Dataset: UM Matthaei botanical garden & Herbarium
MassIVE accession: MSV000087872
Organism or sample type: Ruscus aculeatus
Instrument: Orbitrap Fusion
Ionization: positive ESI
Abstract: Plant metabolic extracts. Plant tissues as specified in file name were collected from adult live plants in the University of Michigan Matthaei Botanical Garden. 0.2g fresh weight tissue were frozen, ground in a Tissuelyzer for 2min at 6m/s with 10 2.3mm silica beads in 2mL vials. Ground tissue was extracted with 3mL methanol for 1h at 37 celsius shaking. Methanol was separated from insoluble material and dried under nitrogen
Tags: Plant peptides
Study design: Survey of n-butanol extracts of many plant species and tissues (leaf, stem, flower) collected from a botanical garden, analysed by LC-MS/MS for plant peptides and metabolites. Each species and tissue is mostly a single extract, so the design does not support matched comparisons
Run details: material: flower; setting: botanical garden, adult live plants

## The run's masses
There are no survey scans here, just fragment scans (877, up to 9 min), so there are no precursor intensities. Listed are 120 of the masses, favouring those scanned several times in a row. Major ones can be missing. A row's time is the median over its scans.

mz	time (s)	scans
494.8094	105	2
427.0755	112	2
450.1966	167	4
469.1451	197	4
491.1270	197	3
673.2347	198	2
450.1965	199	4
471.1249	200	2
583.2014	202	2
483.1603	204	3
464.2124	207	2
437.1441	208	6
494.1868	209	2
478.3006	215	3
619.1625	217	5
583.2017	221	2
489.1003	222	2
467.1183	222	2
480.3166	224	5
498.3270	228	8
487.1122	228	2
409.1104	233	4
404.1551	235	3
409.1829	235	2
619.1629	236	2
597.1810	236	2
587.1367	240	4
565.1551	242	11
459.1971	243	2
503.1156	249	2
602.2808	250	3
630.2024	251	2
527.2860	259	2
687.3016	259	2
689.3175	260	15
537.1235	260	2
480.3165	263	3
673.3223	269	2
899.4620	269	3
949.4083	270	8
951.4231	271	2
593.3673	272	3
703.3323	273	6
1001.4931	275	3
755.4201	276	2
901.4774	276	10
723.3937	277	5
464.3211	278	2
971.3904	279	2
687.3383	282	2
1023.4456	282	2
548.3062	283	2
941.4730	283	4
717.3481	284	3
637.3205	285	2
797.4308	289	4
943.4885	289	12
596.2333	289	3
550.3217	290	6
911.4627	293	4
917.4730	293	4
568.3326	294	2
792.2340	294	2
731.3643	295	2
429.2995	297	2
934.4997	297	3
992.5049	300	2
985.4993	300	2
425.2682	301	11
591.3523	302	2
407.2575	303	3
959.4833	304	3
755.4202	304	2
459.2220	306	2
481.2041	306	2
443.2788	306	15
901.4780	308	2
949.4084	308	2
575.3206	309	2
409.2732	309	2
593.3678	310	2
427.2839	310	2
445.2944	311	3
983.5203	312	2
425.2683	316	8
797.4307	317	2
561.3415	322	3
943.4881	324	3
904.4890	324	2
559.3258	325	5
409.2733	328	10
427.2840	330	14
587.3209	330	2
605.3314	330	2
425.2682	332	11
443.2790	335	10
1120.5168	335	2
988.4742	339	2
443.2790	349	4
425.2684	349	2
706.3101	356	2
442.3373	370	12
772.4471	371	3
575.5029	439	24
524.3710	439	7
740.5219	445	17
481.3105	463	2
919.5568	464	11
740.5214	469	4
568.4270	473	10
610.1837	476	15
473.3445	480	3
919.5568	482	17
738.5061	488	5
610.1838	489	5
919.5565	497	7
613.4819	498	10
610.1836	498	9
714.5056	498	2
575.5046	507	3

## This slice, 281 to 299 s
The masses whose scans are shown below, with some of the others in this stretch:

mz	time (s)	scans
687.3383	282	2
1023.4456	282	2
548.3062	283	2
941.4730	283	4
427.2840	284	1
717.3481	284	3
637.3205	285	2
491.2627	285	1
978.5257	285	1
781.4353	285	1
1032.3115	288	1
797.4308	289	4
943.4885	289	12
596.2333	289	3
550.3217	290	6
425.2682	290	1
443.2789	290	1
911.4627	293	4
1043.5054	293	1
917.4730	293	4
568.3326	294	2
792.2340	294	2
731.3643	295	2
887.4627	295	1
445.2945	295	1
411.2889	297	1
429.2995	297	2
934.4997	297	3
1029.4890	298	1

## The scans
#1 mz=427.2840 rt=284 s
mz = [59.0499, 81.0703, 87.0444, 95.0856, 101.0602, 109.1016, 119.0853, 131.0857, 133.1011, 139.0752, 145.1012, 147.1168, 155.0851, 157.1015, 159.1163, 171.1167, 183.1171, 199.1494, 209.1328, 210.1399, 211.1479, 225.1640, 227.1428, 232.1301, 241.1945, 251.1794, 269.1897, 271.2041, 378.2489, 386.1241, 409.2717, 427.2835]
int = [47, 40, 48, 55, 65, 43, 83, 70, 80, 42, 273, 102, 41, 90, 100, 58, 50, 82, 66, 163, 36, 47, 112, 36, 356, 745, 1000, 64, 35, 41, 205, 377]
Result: Ion formula C27H39O4+; adduct and structure open.
Fragment ions: 427.2835: C27H39O4+ (precursor) | 269.1897: C19H25O+ (loss of C8H14O3) | 251.1794: C19H23+ (loss of C8H16O4) | 241.1945: C18H25+ (loss of C9H14O4) | 227.1428: C16H19O+ | 225.1640: C17H21+ | 210.1399: C16H18+• | 209.1328: C16H17+ | 183.1171: C14H15+ | 171.1167: C13H15+ | 159.1163: C12H15+ | 157.1015: C12H13+ | 155.0851: C12H11+ | 147.1168: C11H15+ | 145.1012: C11H13+ | 139.0752: C8H11O2+ | 133.1011: C10H13+ | 131.0857: C10H11+ | 119.0853: C9H11+ | 109.1016: C8H13+ | 101.0602: C5H9O2+ | 95.0856: C7H11+ | 87.0444: C4H7O2+ | 59.0499: C3H7O+

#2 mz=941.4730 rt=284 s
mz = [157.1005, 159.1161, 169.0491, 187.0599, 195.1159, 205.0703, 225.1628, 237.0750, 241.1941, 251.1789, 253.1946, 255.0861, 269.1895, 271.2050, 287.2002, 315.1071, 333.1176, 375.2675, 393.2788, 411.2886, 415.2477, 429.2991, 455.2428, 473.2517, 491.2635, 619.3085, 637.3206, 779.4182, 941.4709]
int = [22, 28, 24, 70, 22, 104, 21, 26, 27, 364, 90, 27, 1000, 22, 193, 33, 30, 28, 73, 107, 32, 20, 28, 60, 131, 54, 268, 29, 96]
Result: Likely formula C47H72O19 ([M+H]+, ion C47H73O19+).
Fragment ions: 941.4709: C47H73O19+ (precursor) | 637.3206: C33H49O12+ | 491.2635: C27H39O8+ | 411.2886: C27H39O3+ | 393.2788: C27H37O2+ | 287.2002: C19H27O2+ | 269.1895: C19H25O+ | 253.1946: C19H25+ | 251.1789: C19H23+ | 205.0703: C8H13O6+ | 187.0599: C8H11O5+

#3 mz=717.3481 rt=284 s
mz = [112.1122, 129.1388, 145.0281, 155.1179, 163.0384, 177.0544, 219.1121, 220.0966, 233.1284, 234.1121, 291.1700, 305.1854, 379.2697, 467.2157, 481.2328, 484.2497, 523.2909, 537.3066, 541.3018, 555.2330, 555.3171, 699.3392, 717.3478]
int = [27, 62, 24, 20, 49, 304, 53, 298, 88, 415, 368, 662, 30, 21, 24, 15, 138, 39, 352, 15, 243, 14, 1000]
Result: Likely formula C39H48N4O9 ([M+H]+, ion C39H49N4O9+). Class: Cinnamic acids and derivatives.
Fragment ions: 717.3478: C39H49N4O9+ (precursor) | 555.3171: C30H43N4O6+ (loss of C9H6O3) | 541.3018: C29H41N4O6+ (loss of C10H8O3) | 305.1854: C17H25N2O3+ | 291.1700: C16H23N2O3+ | 234.1121: C13H16NO3+ | 233.1284: C13H17N2O2+ | 220.0966: C12H14NO3+ | 219.1121: C12H15N2O2+ | 177.0544: C10H9O3+ | 163.0384: C9H7O3+ | 129.1388: C7H17N2+ | 112.1122: C7H14N+
Possible structures for C39H48N4O9 [M+H]+ (probability): COc1cc(C=CC(=O)NCCCNCCCCN(CCCNC(=O)C=Cc2ccc(O)c(OC)c2)C(=O)C=Cc2ccc(O)c(O)c2)ccc1O (in silico) 15% | COc1cc(C=CC(=O)C(CCNCCCCNCCCN)N(C(=O)C=Cc2ccc(O)c(O)c2)C(=O)C=Cc2ccc(O)c(OC)c2)ccc1O 5% | COc1cc(C=CC(=O)NCCCNCCCCN(CCCNC(=O)C=Cc2ccc(O)c(O)c2)C(=O)C=Cc2ccc(O)c(OC)c2)ccc1O (in silico) 3% | none of these 77%

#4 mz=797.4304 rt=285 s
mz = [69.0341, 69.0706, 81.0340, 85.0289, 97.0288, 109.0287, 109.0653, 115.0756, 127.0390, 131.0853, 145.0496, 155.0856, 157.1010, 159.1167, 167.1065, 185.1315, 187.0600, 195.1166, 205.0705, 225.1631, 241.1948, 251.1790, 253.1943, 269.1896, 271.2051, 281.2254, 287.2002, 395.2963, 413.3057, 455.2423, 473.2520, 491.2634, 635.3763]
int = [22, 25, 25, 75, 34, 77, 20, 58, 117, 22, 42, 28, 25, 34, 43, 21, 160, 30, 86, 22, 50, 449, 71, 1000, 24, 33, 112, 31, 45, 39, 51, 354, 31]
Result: Likely formula C41H64O15 ([M+H]+, ion C41H65O15+). Class: Steroids and steroid derivatives.
Fragment ions: 491.2634: C27H39O8+ | 413.3057: C27H41O3+ | 287.2002: C19H27O2+ | 269.1896: C19H25O+ | 253.1943: C19H25+ | 251.1790: C19H23+ | 241.1948: C18H25+ | 205.0705: C8H13O6+ | 187.0600: C8H11O5+ | 167.1065: C10H15O2+ | 145.0496: C6H9O4+ | 127.0390: C6H7O3+ | 115.0756: C6H11O2+ | 109.0287: C6H5O2+ | 85.0289: C4H5O2+

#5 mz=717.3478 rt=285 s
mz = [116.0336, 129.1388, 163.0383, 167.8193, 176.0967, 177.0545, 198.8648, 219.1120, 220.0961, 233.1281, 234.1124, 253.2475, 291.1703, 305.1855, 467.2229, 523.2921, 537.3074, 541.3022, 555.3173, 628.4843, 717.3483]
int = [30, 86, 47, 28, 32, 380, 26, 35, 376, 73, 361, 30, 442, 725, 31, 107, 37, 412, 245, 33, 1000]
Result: Likely formula C39H48N4O9 ([M+H]+, ion C39H49N4O9+). Class: Cinnamic acids and derivatives.
Fragment ions: 717.3483: C39H49N4O9+ (precursor) | 555.3173: C30H43N4O6+ (loss of C9H6O3) | 541.3022: C29H41N4O6+ (loss of C10H8O3) | 467.2229: C31H31O4+ | 305.1855: C17H25N2O3+ | 291.1703: C16H23N2O3+ | 234.1124: C13H16NO3+ | 233.1281: C13H17N2O2+ | 220.0961: C12H14NO3+ | 219.1120: C12H15N2O2+ | 177.0545: C10H9O3+ | 163.0383: C9H7O3+ | 129.1388: C7H17N2+ | 116.0336: C4H6NO3+
Possible structures for C39H48N4O9 [M+H]+ (probability): COc1cc(C=CC(=O)NCCCNCCCCN(CCCNC(=O)C=Cc2ccc(O)c(OC)c2)C(=O)C=Cc2ccc(O)c(O)c2)ccc1O (in silico) 15% | COc1cc(C=CC(=O)C(CCNCCCCNCCCN)N(C(=O)C=Cc2ccc(O)c(O)c2)C(=O)C=Cc2ccc(O)c(OC)c2)ccc1O 5% | COc1cc(C=CC(=O)NCCCNCCCCN(CCCNC(=O)C=Cc2ccc(O)c(O)c2)C(=O)C=Cc2ccc(O)c(OC)c2)ccc1O (in silico) 3% | none of these 77%

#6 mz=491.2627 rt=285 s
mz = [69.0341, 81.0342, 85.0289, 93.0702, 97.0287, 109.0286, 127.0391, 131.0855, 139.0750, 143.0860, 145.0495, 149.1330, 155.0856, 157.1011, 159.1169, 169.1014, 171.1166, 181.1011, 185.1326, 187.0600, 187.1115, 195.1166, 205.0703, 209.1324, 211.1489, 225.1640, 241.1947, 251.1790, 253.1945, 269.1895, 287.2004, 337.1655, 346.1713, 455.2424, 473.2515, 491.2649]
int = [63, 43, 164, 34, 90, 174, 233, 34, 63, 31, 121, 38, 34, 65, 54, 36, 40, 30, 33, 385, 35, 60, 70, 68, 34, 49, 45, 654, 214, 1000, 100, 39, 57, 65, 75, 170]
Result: Formula candidates: C27H39O8+ 0.88. Under C27H39O8+: assigned ions: 455.2424 C27H35O6+, 287.2004 C19H27O2+, 269.1895 C19H25O+, 253.1945 C19H25+, 251.1790 C19H23+, 241.1947 C18H25+, 225.1640 C17H21+, 209.1324 C16H17+, 205.0703 C8H13O6+, 195.1166 C15H15+, 187.0600 C8H11O5+, 171.1166 C13H15+, 159.1169 C12H15+, 157.1011 C12H13+, 145.0495 C6H9O4+, 139.0750 C8H11O2+, 127.0391 C6H7O3+, 109.0286 C6H5O2+, 97.0287 C5H5O2+, 85.0289 C4H5O2+, 81.0342 C5H5O+, 69.0341 C4H5O+.

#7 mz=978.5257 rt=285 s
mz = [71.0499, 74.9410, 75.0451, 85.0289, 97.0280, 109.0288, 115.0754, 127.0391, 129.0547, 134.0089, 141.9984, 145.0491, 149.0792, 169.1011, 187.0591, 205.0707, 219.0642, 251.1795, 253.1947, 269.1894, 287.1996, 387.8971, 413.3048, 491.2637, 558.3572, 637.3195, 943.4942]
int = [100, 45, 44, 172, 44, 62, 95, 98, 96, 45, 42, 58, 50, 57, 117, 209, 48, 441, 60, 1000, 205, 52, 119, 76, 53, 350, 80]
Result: Best ion formula, uncertain: C47H80NO20+.
Fragment ions: 491.2637: C27H39O8+ | 413.3048: C27H41O3+ | 269.1894: C19H25O+ | 253.1947: C19H25+ | 251.1795: C19H23+ | 205.0707: C8H13O6+ | 169.1011: C13H13+ | 145.0491: C6H9O4+ | 129.0547: C6H9O3+ | 127.0391: C6H7O3+ | 115.0754: C6H11O2+ | 109.0288: C6H5O2+ | 97.0280: C5H5O2+ | 85.0289: C4H5O2+ | 75.0451: C3H7O2+ | 71.0499: C4H7O+

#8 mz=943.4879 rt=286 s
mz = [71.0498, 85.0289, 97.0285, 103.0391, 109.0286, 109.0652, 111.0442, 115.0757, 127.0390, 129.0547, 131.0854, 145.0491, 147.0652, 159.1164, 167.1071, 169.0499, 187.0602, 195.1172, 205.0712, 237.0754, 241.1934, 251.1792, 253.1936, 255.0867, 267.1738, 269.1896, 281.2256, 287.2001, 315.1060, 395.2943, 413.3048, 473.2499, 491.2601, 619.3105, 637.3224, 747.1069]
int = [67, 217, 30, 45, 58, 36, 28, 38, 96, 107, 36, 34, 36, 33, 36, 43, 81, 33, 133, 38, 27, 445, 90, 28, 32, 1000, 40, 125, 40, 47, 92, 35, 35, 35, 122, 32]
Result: Likely formula C47H74O19 ([M+H]+, ion C47H75O19+). Class: Steroids and steroid derivatives.
Fragment ions: 637.3224: C33H49O12+ | 413.3048: C27H41O3+ | 395.2943: C27H39O2+ | 287.2001: C19H27O2+ | 269.1896: C19H25O+ | 251.1792: C19H23+ | 205.0712: C8H13O6+ | 187.0602: C8H11O5+ | 169.0499: C8H9O4+ | 129.0547: C6H9O3+ | 127.0390: C6H7O3+ | 109.0286: C6H5O2+ | 103.0391: C4H7O3+ | 85.0289: C4H5O2+ | 71.0498: C4H7O+

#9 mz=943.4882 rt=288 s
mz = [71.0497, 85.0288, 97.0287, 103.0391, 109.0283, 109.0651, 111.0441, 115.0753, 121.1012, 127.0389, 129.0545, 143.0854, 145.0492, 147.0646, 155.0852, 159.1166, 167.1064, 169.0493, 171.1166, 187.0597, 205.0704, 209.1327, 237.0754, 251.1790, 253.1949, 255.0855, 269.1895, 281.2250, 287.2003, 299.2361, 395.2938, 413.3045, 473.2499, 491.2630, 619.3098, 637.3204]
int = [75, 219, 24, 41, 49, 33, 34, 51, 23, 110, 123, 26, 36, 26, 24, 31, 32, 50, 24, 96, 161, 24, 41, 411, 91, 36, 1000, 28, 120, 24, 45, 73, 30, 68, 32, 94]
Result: Likely formula C47H74O19 ([M+H]+, ion C47H75O19+). Class: Steroids and steroid derivatives.
Fragment ions: 637.3204: C33H49O12+ | 491.2630: C27H39O8+ | 413.3045: C27H41O3+ | 395.2938: C27H39O2+ | 287.2003: C19H27O2+ | 269.1895: C19H25O+ | 253.1949: C19H25+ | 251.1790: C19H23+ | 237.0754: C12H13O5+ | 205.0704: C8H13O6+ | 187.0597: C8H11O5+ | 169.0493: C8H9O4+ | 129.0545: C6H9O3+ | 127.0389: C6H7O3+ | 115.0753: C6H11O2+ | 109.0283: C6H5O2+ | 103.0391: C4H7O3+ | 85.0288: C4H5O2+ | 71.0497: C4H7O+

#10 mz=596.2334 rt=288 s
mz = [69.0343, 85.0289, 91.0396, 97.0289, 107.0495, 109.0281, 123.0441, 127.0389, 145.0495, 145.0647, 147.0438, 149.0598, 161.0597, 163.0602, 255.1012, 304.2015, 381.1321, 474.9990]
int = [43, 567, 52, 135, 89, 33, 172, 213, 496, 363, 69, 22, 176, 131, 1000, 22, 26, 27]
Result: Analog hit: Glucopyranoside, 2-hydroxy-4-(2-propen-1-yl)phenyl 6-O-beta-D-glucopyranosyl- | CC=Cc1ccc(OC2OC(COC3OC(CO)C(O)C(O)C3O)C(O)C(O)C2O)c(O)c1 | [M+NH4]+ | delta +104.0262 | +C7H4O. So [M+NH4]+ of C28H34O13. The formula is firmer than the structure.
Fragment ions: 255.1012: C16H15O3+ | 163.0602: C6H11O5+ | 161.0597: C10H9O2+ | 149.0598: C9H9O2+ | 147.0438: C9H7O2+ | 145.0647: C10H9O+ | 145.0495: C6H9O4+ | 127.0389: C6H7O3+ | 123.0441: C7H7O2+ | 109.0281: C6H5O2+ | 97.0289: C5H5O2+ | 91.0396: C3H7O3+ | 85.0289: C4H5O2+ | 69.0343: C4H5O+

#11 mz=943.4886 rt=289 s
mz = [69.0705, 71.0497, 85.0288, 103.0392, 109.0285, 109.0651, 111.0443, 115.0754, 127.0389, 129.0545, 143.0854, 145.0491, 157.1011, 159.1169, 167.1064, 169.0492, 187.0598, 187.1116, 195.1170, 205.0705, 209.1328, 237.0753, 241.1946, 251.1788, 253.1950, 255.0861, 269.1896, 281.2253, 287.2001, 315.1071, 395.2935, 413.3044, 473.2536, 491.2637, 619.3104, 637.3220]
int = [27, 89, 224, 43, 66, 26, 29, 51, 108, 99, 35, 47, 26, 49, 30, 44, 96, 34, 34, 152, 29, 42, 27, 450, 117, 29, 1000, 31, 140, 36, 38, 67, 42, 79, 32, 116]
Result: Likely formula C47H74O19 ([M+H]+, ion C47H75O19+). Class: Steroids and steroid derivatives.
Fragment ions: 637.3220: C33H49O12+ | 491.2637: C27H39O8+ | 473.2536: C27H37O7+ | 413.3044: C27H41O3+ | 287.2001: C19H27O2+ | 269.1896: C19H25O+ | 253.1950: C19H25+ | 251.1788: C19H23+ | 237.0753: C12H13O5+ | 205.0705: C8H13O6+ | 187.0598: C8H11O5+ | 169.0492: C8H9O4+ | 159.1169: C12H15+ | 145.0491: C6H9O4+ | 129.0545: C6H9O3+ | 127.0389: C6H7O3+ | 115.0754: C6H11O2+ | 109.0285: C6H5O2+ | 103.0392: C4H7O3+ | 85.0288: C4H5O2+ | 71.0497: C4H7O+

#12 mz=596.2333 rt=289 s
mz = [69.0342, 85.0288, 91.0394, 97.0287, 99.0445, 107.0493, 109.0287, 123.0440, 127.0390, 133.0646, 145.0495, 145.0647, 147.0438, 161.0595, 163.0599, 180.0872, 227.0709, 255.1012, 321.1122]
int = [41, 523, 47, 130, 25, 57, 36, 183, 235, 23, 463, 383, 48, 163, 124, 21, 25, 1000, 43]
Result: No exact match. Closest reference: 4-Allyl-o-phenylenebis(beta-D-glucopyranoside), C=CCc1ccc(OC2OC(CO)C(O)C(O)C2O)c(OC2OC(CO)C(O)C(O)C2O)c1 ([M+NH4]+ 492.2076), shifted by +104.0262 (+C7H4O). Formula C28H34O13, [M+NH4]+. The link is tentative.
Fragment ions: 255.1012: C16H15O3+ | 227.0709: C14H11O3+ | 180.0872: C6H14NO5+ | 163.0599: C6H11O5+ | 161.0595: C10H9O2+ | 147.0438: C9H7O2+ | 145.0647: C10H9O+ | 145.0495: C6H9O4+ | 133.0646: C9H9O+ | 127.0390: C6H7O3+ | 123.0440: C7H7O2+ | 109.0287: C6H5O2+ | 99.0445: C5H7O2+ | 97.0287: C5H5O2+ | 91.0394: C3H7O3+ | 85.0288: C4H5O2+ | 69.0342: C4H5O+

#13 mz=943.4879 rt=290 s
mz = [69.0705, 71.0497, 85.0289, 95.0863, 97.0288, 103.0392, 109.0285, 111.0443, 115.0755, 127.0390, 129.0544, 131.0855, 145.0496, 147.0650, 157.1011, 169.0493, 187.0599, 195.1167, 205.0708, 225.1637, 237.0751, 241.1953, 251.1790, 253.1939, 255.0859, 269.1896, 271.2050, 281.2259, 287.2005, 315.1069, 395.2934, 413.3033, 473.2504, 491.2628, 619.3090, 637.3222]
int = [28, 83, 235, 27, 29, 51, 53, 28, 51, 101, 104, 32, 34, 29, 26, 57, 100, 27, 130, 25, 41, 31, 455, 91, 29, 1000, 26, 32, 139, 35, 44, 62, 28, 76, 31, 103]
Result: Likely formula C47H74O19 ([M+H]+, ion C47H75O19+). Class: Steroids and steroid derivatives.
Fragment ions: 637.3222: C33H49O12+ | 491.2628: C27H39O8+ | 395.2934: C27H39O2+ | 287.2005: C19H27O2+ | 269.1896: C19H25O+ | 251.1790: C19H23+ | 237.0751: C12H13O5+ | 205.0708: C8H13O6+ | 187.0599: C8H11O5+ | 169.0493: C8H9O4+ | 129.0544: C6H9O3+ | 127.0390: C6H7O3+ | 115.0755: C6H11O2+ | 109.0285: C6H5O2+ | 103.0392: C4H7O3+ | 85.0289: C4H5O2+ | 71.0497: C4H7O+

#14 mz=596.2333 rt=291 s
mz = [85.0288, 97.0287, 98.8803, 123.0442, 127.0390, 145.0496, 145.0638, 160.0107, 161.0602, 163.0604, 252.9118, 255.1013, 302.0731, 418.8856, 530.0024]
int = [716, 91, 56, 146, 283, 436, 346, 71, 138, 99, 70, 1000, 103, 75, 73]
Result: Likely formula C28H34O13 ([M+NH4]+, ion C28H38NO13+).
Fragment ions: 255.1013: C16H15O3+ | 163.0604: C6H11O5+ | 161.0602: C10H9O2+ | 145.0496: C6H9O4+ | 127.0390: C6H7O3+ | 123.0442: C7H7O2+ | 97.0287: C5H5O2+ | 85.0288: C4H5O2+

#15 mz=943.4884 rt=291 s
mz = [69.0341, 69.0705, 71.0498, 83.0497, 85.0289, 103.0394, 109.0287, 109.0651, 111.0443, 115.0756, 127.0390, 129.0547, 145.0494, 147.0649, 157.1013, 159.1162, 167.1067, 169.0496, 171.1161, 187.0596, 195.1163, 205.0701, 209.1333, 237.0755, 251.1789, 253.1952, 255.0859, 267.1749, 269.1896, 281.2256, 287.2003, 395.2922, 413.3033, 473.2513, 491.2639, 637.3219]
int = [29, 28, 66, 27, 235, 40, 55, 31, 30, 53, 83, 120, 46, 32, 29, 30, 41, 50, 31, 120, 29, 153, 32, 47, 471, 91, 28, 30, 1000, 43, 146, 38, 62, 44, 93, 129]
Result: Likely formula C47H74O19 ([M+H]+, ion C47H75O19+). Class: Steroids and steroid derivatives.
Fragment ions: 637.3219: C33H49O12+ | 491.2639: C27H39O8+ | 287.2003: C19H27O2+ | 281.2256: C21H29+ | 269.1896: C19H25O+ | 253.1952: C19H25+ | 251.1789: C19H23+ | 237.0755: C12H13O5+ | 205.0701: C8H13O6+ | 187.0596: C8H11O5+ | 169.0496: C8H9O4+ | 167.1067: C10H15O2+ | 145.0494: C6H9O4+ | 129.0547: C6H9O3+ | 127.0390: C6H7O3+ | 115.0756: C6H11O2+ | 109.0287: C6H5O2+ | 103.0394: C4H7O3+ | 85.0289: C4H5O2+ | 71.0498: C4H7O+

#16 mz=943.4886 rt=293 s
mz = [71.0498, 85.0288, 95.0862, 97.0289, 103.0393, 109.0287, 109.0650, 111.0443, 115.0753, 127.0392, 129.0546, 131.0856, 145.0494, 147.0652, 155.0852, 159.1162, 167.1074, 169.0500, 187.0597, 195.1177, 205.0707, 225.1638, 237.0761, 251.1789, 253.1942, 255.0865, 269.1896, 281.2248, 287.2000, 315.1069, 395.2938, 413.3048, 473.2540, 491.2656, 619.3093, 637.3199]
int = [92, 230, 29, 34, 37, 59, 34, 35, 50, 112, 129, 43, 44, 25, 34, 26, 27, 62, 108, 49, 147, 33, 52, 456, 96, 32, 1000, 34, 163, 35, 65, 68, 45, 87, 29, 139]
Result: Likely formula C47H74O19 ([M+H]+, ion C47H75O19+). Class: Steroids and steroid derivatives.
Fragment ions: 491.2656: C27H39O8+ | 473.2540: C27H37O7+ | 413.3048: C27H41O3+ | 395.2938: C27H39O2+ | 287.2000: C19H27O2+ | 269.1896: C19H25O+ | 251.1789: C19H23+ | 237.0761: C12H13O5+ | 205.0707: C8H13O6+ | 195.1177: C15H15+ | 187.0597: C8H11O5+ | 169.0500: C8H9O4+ | 145.0494: C6H9O4+ | 131.0856: C10H11+ | 129.0546: C6H9O3+ | 127.0392: C6H7O3+ | 115.0753: C6H11O2+ | 109.0287: C6H5O2+ | 85.0288: C4H5O2+ | 71.0498: C4H7O+

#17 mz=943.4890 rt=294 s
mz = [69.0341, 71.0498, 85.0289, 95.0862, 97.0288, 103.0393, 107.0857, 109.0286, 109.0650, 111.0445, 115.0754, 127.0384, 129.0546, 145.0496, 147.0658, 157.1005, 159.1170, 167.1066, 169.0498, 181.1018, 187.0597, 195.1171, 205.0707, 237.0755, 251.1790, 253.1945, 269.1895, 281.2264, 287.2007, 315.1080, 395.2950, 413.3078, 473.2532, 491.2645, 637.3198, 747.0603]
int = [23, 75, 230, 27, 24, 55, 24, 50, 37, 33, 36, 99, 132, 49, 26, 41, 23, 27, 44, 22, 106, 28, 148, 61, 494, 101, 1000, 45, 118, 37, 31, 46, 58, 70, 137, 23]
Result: Likely formula C47H74O19 ([M+H]+, ion C47H75O19+). Class: Steroids and steroid derivatives.
Fragment ions: 491.2645: C27H39O8+ | 473.2532: C27H37O7+ | 287.2007: C19H27O2+ | 281.2264: C21H29+ | 269.1895: C19H25O+ | 253.1945: C19H25+ | 251.1790: C19H23+ | 237.0755: C12H13O5+ | 205.0707: C8H13O6+ | 187.0597: C8H11O5+ | 169.0498: C8H9O4+ | 157.1005: C12H13+ | 145.0496: C6H9O4+ | 129.0546: C6H9O3+ | 127.0384: C6H7O3+ | 109.0286: C6H5O2+ | 103.0393: C4H7O3+ | 85.0289: C4H5O2+ | 71.0498: C4H7O+

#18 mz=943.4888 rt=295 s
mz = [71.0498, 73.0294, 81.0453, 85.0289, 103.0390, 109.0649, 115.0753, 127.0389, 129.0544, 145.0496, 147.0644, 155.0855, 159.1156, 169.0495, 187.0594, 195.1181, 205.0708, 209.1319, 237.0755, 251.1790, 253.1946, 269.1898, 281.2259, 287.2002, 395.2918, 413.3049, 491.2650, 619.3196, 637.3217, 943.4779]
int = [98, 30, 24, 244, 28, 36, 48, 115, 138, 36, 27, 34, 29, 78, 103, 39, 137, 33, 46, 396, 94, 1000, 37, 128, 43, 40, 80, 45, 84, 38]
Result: Likely formula C47H74O19 ([M+H]+, ion C47H75O19+). Class: Steroids and steroid derivatives.
Fragment ions: 637.3217: C33H49O12+ | 619.3196: C26H51O16+ | 491.2650: C27H39O8+ | 413.3049: C27H41O3+ | 287.2002: C19H27O2+ | 269.1898: C19H25O+ | 253.1946: C19H25+ | 251.1790: C19H23+ | 237.0755: C12H13O5+ | 205.0708: C8H13O6+ | 187.0594: C8H11O5+ | 169.0495: C8H9O4+ | 129.0544: C6H9O3+ | 127.0389: C6H7O3+ | 115.0753: C6H11O2+ | 85.0289: C4H5O2+ | 71.0498: C4H7O+

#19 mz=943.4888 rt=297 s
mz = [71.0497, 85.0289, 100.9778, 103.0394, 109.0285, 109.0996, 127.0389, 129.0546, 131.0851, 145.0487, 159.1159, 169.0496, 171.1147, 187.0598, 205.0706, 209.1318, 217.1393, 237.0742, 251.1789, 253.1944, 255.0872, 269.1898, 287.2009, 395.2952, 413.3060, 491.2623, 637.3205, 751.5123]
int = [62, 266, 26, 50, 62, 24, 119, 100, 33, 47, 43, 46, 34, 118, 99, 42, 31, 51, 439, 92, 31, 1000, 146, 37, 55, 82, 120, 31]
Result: Likely formula C47H74O19 ([M+H]+, ion C47H75O19+). Class: Steroids and steroid derivatives.
Fragment ions: 637.3205: C33H49O12+ | 413.3060: C27H41O3+ | 287.2009: C19H27O2+ | 269.1898: C19H25O+ | 253.1944: C19H25+ | 251.1789: C19H23+ | 209.1318: C16H17+ | 205.0706: C8H13O6+ | 187.0598: C8H11O5+ | 169.0496: C8H9O4+ | 145.0487: C6H9O4+ | 129.0546: C6H9O3+ | 127.0389: C6H7O3+ | 109.0285: C6H5O2+ | 103.0394: C4H7O3+ | 85.0289: C4H5O2+ | 71.0497: C4H7O+

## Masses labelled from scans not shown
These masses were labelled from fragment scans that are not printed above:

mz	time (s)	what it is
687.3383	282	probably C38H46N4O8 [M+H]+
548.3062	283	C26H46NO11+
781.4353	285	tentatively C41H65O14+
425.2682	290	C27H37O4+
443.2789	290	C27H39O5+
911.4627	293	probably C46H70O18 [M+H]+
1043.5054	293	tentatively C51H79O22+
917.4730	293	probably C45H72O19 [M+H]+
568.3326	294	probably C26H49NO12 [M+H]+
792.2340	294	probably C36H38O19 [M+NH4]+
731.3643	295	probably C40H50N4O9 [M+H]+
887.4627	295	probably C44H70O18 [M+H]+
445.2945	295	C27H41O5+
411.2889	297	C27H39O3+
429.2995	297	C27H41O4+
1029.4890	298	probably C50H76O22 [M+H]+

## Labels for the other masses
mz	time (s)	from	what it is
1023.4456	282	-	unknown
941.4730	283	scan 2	probably C47H72O19 [M+H]+
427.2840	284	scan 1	C27H39O4+
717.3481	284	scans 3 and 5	probably C39H48N4O9 [M+H]+
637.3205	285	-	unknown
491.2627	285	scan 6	unknown
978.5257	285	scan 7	tentatively C47H80NO20+
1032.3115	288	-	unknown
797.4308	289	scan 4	probably C41H64O15 [M+H]+
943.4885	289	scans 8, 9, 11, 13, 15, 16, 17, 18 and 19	probably C47H74O19 [M+H]+
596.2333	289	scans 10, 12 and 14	probably C28H34O13 [M+NH4]+
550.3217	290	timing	probably [M+H-H2O]+ of the molecule that gives 568.3326 (C26H49NO12)
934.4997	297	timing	probably [M+NH4]+ of the molecule that gives 917.4730 (C45H72O19)

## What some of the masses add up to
- At 293 s, 2 masses probably come from one molecule, C45H72O19: 917.4730 [M+H]+ and 934.4997 [M+NH4]+.
- At 294 s, 2 masses probably come from one molecule, C26H49NO12: 568.3326 [M+H]+ and 550.3217 [M+H-H2O]+.